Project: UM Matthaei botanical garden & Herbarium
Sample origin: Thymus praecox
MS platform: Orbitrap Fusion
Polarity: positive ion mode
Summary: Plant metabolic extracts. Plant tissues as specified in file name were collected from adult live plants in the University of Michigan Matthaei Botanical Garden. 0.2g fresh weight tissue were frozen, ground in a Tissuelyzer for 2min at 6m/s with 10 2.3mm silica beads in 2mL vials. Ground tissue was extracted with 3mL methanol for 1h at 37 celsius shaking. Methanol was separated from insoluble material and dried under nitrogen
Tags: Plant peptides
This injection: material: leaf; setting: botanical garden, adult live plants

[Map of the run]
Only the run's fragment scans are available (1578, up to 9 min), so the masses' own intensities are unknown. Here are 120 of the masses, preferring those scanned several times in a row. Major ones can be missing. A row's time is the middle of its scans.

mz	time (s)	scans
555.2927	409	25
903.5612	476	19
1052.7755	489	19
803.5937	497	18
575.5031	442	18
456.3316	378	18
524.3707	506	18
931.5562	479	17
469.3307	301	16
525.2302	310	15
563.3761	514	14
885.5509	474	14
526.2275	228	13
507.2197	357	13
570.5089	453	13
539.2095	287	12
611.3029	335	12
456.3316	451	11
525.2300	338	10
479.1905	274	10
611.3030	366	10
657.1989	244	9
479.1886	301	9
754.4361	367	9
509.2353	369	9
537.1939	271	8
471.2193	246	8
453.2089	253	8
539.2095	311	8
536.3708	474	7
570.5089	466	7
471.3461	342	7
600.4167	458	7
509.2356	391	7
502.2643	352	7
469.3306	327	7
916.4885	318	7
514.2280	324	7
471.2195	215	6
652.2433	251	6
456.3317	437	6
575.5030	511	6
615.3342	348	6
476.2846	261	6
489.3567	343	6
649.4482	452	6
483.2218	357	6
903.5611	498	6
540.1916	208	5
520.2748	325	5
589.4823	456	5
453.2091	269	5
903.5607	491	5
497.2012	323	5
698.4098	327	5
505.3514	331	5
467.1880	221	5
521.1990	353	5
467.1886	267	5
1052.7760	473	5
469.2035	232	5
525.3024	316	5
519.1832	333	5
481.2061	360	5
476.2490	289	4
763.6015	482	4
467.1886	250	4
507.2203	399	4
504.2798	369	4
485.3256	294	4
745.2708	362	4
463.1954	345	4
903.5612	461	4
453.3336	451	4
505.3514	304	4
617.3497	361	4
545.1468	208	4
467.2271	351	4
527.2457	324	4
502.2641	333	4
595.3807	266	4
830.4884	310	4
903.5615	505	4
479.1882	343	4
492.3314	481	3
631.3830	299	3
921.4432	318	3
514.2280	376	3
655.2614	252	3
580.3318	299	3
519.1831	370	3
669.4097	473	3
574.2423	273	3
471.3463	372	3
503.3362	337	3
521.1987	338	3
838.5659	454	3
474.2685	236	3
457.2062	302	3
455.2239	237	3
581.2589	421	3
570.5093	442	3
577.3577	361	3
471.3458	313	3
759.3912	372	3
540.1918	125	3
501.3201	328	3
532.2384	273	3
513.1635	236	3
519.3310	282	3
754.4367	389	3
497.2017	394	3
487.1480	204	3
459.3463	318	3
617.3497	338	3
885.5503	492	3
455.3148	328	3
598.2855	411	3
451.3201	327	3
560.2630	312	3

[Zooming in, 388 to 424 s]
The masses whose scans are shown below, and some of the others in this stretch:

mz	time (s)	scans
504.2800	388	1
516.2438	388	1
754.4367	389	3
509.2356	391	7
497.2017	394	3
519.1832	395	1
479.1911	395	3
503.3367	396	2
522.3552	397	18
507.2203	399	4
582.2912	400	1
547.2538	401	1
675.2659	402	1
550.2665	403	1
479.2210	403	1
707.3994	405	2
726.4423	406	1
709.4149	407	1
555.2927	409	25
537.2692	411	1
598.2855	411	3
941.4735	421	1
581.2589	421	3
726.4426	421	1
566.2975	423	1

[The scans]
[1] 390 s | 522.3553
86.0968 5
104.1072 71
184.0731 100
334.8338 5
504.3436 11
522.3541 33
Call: Lipid: LPC 18:1 (C26H52NO7P, [M+H]+). The chain is known only by its carbons and double bonds.
Peak formulas, by exact mass: 522.3541 C26H53NO7P+ (precursor); 184.0731 C5H15NO4P+; 104.1072 C5H14NO+; 86.0968 C5H12N+

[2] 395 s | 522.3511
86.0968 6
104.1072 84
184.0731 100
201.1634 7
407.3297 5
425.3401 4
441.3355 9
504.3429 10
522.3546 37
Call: Ranked ion formulas (unconfirmed): C26H49N3NaO6+ 0.09. Low-mass fragments fit 104.1072 C5H14NO+, 86.0968 C5H12N+. Possible markers: 104.1072 (choline).

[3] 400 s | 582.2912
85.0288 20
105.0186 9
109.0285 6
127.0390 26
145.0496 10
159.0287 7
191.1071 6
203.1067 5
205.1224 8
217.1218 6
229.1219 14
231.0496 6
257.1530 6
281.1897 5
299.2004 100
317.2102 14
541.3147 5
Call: Ion C29H44NO11+, likely [M+NH4]+ of C29H40O11; structure open. Class: Prenol lipids.
Peak formulas, by exact mass: 299.2004 C20H27O2+; 281.1897 C20H25O+; 231.0496 C9H11O7+; 229.1219 C15H17O2+; 205.1224 C13H17O2+; 203.1067 C13H15O2+; 191.1071 C12H15O2+; 159.0287 C6H7O5+; 145.0496 C6H9O4+; 127.0390 C6H7O3+; 109.0285 C6H5O2+; 105.0186 C3H5O4+; 85.0288 C4H5O2+

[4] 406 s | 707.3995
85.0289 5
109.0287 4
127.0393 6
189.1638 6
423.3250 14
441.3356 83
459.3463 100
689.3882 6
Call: Ion C38H59O12+, likely [M+H]+ of C38H58O12; structure open.
Peak formulas, by exact mass: 459.3463 C29H47O4+; 441.3356 C29H45O3+; 189.1638 C14H21+; 127.0393 C6H7O3+; 109.0287 C6H5O2+; 85.0289 C4H5O2+

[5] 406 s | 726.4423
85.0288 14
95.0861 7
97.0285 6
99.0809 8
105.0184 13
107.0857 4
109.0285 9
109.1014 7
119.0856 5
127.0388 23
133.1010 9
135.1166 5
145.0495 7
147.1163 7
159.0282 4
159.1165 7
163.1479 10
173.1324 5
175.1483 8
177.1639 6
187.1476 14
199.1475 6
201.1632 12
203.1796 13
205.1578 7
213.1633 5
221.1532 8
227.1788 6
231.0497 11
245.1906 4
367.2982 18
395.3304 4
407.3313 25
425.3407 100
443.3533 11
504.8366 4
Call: Tentative composition C38H64NO12+.
Peak formulas, by exact mass: 443.3533 C29H47O3+; 407.3313 C29H43O+; 395.3304 C28H43O+; 245.1906 C17H25O+; 231.0497 C9H11O7+; 221.1532 C14H21O2+; 203.1796 C15H23+; 187.1476 C14H19+; 177.1639 C13H21+; 175.1483 C13H19+; 173.1324 C13H17+; 163.1479 C12H19+; 159.1165 C12H15+; 147.1163 C11H15+; 145.0495 C6H9O4+; 135.1166 C10H15+; 133.1010 C10H13+; 127.0388 C6H7O3+; 119.0856 C9H11+; 109.1014 C8H13+; 109.0285 C6H5O2+; 107.0857 C8H11+; 105.0184 C3H5O4+; 99.0809 C6H11O+; 97.0285 C5H5O2+; 95.0861 C7H11+; 85.0288 C4H5O2+

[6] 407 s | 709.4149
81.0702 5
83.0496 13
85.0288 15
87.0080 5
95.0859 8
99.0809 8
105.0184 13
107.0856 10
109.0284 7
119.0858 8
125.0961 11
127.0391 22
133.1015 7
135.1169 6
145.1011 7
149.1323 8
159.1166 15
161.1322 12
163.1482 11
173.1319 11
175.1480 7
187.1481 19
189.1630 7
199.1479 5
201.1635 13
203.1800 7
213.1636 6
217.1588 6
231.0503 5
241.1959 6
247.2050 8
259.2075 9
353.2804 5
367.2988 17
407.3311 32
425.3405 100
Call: The ion is C38H61O12+.
Peak formulas, by exact mass: 407.3311 C29H43O+; 241.1959 C18H25+; 231.0503 C9H11O7+; 217.1588 C15H21O+; 213.1636 C16H21+; 203.1800 C15H23+; 201.1635 C15H21+; 199.1479 C15H19+; 187.1481 C14H19+; 175.1480 C13H19+; 163.1482 C12H19+; 161.1322 C12H17+; 159.1166 C12H15+; 149.1323 C11H17+; 145.1011 C11H13+; 135.1169 C10H15+; 133.1015 C10H13+; 127.0391 C6H7O3+; 125.0961 C8H13O+; 119.0858 C9H11+; 109.0284 C6H5O2+; 107.0856 C8H11+; 105.0184 C3H5O4+; 99.0809 C6H11O+; 95.0859 C7H11+; 87.0080 C3H3O3+; 85.0288 C4H5O2+; 83.0496 C5H7O+; 81.0702 C6H9+

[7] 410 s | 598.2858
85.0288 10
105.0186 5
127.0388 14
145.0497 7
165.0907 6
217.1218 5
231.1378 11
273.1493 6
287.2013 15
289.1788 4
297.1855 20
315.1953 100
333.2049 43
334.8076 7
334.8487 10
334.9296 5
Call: Ion C29H44NO12+, likely [M+NH4]+ of C29H40O12; structure open. Class: Prenol lipids.
Peak formulas, by exact mass: 315.1953 C20H27O3+; 297.1855 C20H25O2+; 287.2013 C19H27O2+; 273.1493 C17H21O3+; 231.1378 C15H19O2+; 165.0907 C10H13O2+; 145.0497 C6H9O4+; 127.0388 C6H7O3+; 105.0186 C3H5O4+; 85.0288 C4H5O2+

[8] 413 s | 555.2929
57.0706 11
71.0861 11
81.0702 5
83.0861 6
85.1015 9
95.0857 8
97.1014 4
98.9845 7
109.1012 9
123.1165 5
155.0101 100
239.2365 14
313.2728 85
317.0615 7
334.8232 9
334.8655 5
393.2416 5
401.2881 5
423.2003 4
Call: Tentatively the lipid LPI 16:0 (C25H49O12P, [M+H-H2O]+).
Peak formulas, by exact mass: 423.2003 C15H36O11P+ loss of C10H12; 393.2416 C19H38O6P+ loss of C6H10O5; 155.0101 C3H8O5P+; 123.1165 C9H15+; 109.1012 C8H13+; 98.9845 H4O4P+; 97.1014 C7H13+; 95.0857 C7H11+; 85.1015 C6H13+; 83.0861 C6H11+; 81.0702 C6H9+; 71.0861 C5H11+; 57.0706 C4H9+

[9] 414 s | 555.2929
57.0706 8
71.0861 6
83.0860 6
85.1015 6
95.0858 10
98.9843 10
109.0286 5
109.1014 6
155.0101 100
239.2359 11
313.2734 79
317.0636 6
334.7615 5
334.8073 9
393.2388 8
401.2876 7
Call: Tentatively the lipid LPI 16:0 (C25H49O12P, [M+H-H2O]+).
Peak formulas, by exact mass: 317.0636 C9H18O10P+; 313.2734 C19H37O3+; 155.0101 C3H8O5P+; 109.1014 C8H13+; 109.0286 C6H5O2+; 98.9843 H4O4P+; 95.0858 C7H11+; 85.1015 C6H13+; 83.0860 C6H11+; 71.0861 C5H11+; 57.0706 C4H9+

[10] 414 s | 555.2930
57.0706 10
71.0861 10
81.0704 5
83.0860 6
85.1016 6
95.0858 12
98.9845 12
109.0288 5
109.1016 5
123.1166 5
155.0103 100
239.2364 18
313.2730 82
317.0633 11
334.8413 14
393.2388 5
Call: Tentatively the lipid LPI 16:0 (C25H49O12P, [M+H-H2O]+).
Peak formulas, by exact mass: 317.0633 C9H18O10P+; 155.0103 C3H8O5P+; 123.1166 C9H15+; 109.1016 C8H13+; 109.0288 C6H5O2+; 98.9845 H4O4P+; 95.0858 C7H11+; 85.1016 C6H13+; 83.0860 C6H11+; 81.0704 C6H9+; 71.0861 C5H11+; 57.0706 C4H9+

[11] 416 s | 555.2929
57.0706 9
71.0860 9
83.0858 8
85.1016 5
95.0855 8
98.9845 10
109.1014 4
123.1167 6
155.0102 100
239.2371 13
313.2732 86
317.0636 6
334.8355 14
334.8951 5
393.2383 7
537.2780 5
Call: Tentatively the lipid LPI 16:0 (C25H49O12P, [M+H-H2O]+).
Peak formulas, by exact mass: 317.0636 C9H18O10P+; 239.2371 C16H31O+; 155.0102 C3H8O5P+; 123.1167 C9H15+; 109.1014 C8H13+; 98.9845 H4O4P+; 95.0855 C7H11+; 85.1016 C6H13+; 83.0858 C6H11+; 71.0860 C5H11+; 57.0706 C4H9+

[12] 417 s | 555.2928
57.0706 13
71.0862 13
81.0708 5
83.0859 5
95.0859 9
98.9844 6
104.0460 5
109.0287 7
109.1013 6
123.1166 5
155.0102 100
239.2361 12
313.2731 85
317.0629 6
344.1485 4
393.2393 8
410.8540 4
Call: Tentatively the lipid LPI 16:0 (C25H49O12P, [M+H-H2O]+).
Peak formulas, by exact mass: 317.0629 C9H18O10P+; 155.0102 C3H8O5P+; 123.1166 C9H15+; 109.1013 C8H13+; 109.0287 C6H5O2+; 98.9844 H4O4P+; 95.0859 C7H11+; 83.0859 C6H11+; 81.0708 C6H9+; 71.0862 C5H11+; 57.0706 C4H9+

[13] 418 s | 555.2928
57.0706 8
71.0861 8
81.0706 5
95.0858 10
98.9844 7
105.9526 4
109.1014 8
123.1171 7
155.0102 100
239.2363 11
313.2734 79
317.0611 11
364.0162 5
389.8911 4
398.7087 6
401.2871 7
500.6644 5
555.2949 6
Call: Tentatively the lipid LPI 16:0 (C25H49O12P, [M+H-H2O]+).
Peak formulas, by exact mass: 555.2949 C25H48O11P+ (precursor); 313.2734 C19H37O3+; 155.0102 C3H8O5P+; 123.1171 C9H15+; 109.1014 C8H13+; 98.9844 H4O4P+; 95.0858 C7H11+; 81.0706 C6H9+; 71.0861 C5H11+; 57.0706 C4H9+

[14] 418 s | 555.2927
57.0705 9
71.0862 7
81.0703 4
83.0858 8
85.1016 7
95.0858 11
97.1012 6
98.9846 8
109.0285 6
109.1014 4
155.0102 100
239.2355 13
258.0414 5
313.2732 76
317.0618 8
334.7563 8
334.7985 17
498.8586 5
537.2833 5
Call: Tentatively the lipid LPI 16:0 (C25H49O12P, [M+H-H2O]+).
Peak formulas, by exact mass: 537.2833 C25H46O10P+ loss of H2O; 155.0102 C3H8O5P+; 109.1014 C8H13+; 109.0285 C6H5O2+; 98.9846 H4O4P+; 97.1012 C7H13+; 95.0858 C7H11+; 85.1016 C6H13+; 83.0858 C6H11+; 81.0703 C6H9+; 71.0862 C5H11+; 57.0705 C4H9+

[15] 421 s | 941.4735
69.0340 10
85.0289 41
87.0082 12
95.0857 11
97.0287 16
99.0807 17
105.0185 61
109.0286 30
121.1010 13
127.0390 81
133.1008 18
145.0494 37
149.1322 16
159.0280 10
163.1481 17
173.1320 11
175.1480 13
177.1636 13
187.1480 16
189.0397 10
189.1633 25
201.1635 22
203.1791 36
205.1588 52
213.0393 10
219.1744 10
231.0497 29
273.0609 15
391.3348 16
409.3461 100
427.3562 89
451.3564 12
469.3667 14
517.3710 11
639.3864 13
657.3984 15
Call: Ion C47H73O19+, likely [M+H]+ of C47H72O19; structure open.
Peak formulas, by exact mass: 517.3710 C35H49O3+; 451.3564 C31H47O2+; 409.3461 C29H45O+; 273.0609 C11H13O8+; 231.0497 C9H11O7+; 219.1744 C15H23O+; 213.0393 C9H9O6+; 205.1588 C14H21O+; 203.1791 C15H23+; 201.1635 C15H21+; 189.1633 C14H21+; 189.0397 C7H9O6+; 187.1480 C14H19+; 177.1636 C13H21+; 175.1480 C13H19+; 173.1320 C13H17+; 163.1481 C12H19+; 149.1322 C11H17+; 145.0494 C6H9O4+; 133.1008 C10H13+; 127.0390 C6H7O3+; 121.1010 C9H13+; 109.0286 C6H5O2+; 105.0185 C3H5O4+; 99.0807 C6H11O+; 97.0287 C5H5O2+; 95.0857 C7H11+; 87.0082 C3H3O3+; 85.0289 C4H5O2+; 69.0340 C4H5O+

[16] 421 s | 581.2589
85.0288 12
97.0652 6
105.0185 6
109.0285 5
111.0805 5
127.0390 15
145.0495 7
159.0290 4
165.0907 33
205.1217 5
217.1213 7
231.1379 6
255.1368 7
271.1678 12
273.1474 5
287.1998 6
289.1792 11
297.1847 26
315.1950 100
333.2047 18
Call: Ion C29H41O12+, likely [M+H]+ of C29H40O12; structure open.
Peak formulas, by exact mass: 315.1950 C20H27O3+; 297.1847 C20H25O2+; 231.1379 C15H19O2+; 165.0907 C10H13O2+; 159.0290 C6H7O5+; 145.0495 C6H9O4+; 127.0390 C6H7O3+; 111.0805 C7H11O+; 109.0285 C6H5O2+; 105.0185 C3H5O4+; 97.0652 C6H9O+; 85.0288 C4H5O2+

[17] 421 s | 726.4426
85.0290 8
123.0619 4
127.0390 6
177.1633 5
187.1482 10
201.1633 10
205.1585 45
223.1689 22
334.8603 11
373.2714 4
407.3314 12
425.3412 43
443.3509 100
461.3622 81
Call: Tentative composition C38H64NO12+.
Peak formulas, by exact mass: 461.3622 C29H49O4+; 425.3412 C29H45O2+; 407.3314 C29H43O+; 223.1689 C14H23O2+; 205.1585 C14H21O+; 201.1633 C15H21+; 187.1482 C14H19+; 177.1633 C13H21+; 127.0390 C6H7O3+; 85.0290 C4H5O2+

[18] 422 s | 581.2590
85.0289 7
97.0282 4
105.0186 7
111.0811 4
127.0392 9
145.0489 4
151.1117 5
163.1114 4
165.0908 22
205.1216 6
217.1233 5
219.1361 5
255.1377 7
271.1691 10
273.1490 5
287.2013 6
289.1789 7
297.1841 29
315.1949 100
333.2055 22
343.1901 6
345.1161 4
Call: Ion C29H41O12+, likely [M+H]+ of C29H40O12; structure open.

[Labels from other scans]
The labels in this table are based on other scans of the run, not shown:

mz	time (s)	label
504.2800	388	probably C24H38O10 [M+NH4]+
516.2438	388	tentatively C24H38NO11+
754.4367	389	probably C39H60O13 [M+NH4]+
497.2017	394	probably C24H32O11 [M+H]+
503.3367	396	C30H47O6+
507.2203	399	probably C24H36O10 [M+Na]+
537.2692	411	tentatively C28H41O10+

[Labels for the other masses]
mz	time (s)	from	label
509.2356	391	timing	probably [M+Na]+ of the molecule that gives 504.2800 (C24H38O10)
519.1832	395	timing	probably [M+Na]+ of the molecule that gives 497.2017 (C24H32O11)
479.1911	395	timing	probably [M+H-H2O]+ of the molecule that gives 497.2017 (C24H32O11)
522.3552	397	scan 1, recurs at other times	LPC 18:1, C26H52NO7P [M+H]+ (perhaps background, or a peak's tail)
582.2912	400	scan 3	probably C29H40O11 [M+NH4]+
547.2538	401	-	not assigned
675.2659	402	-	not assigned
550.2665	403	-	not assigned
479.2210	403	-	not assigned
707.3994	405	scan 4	probably C38H58O12 [M+H]+
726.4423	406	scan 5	tentatively C38H64NO12+
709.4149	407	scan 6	C38H61O12+
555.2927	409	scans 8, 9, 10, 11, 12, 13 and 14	tentatively LPI 16:0, C25H49O12P [M+H-H2O]+
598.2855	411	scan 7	probably C29H40O12 [M+NH4]+
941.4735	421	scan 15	probably C47H72O19 [M+H]+
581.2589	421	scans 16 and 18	probably C29H40O12 [M+H]+
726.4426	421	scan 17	tentatively C38H64NO12+
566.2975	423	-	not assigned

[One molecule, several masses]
- At 388 s, 2 masses probably come from one molecule, C24H38O10: 504.2800 [M+NH4]+ and 509.2356 [M+Na]+.
- At 394 s, 3 masses probably come from one molecule, C24H32O11: 497.2017 [M+H]+, 519.1832 [M+Na]+ and 479.1911 [M+H-H2O]+.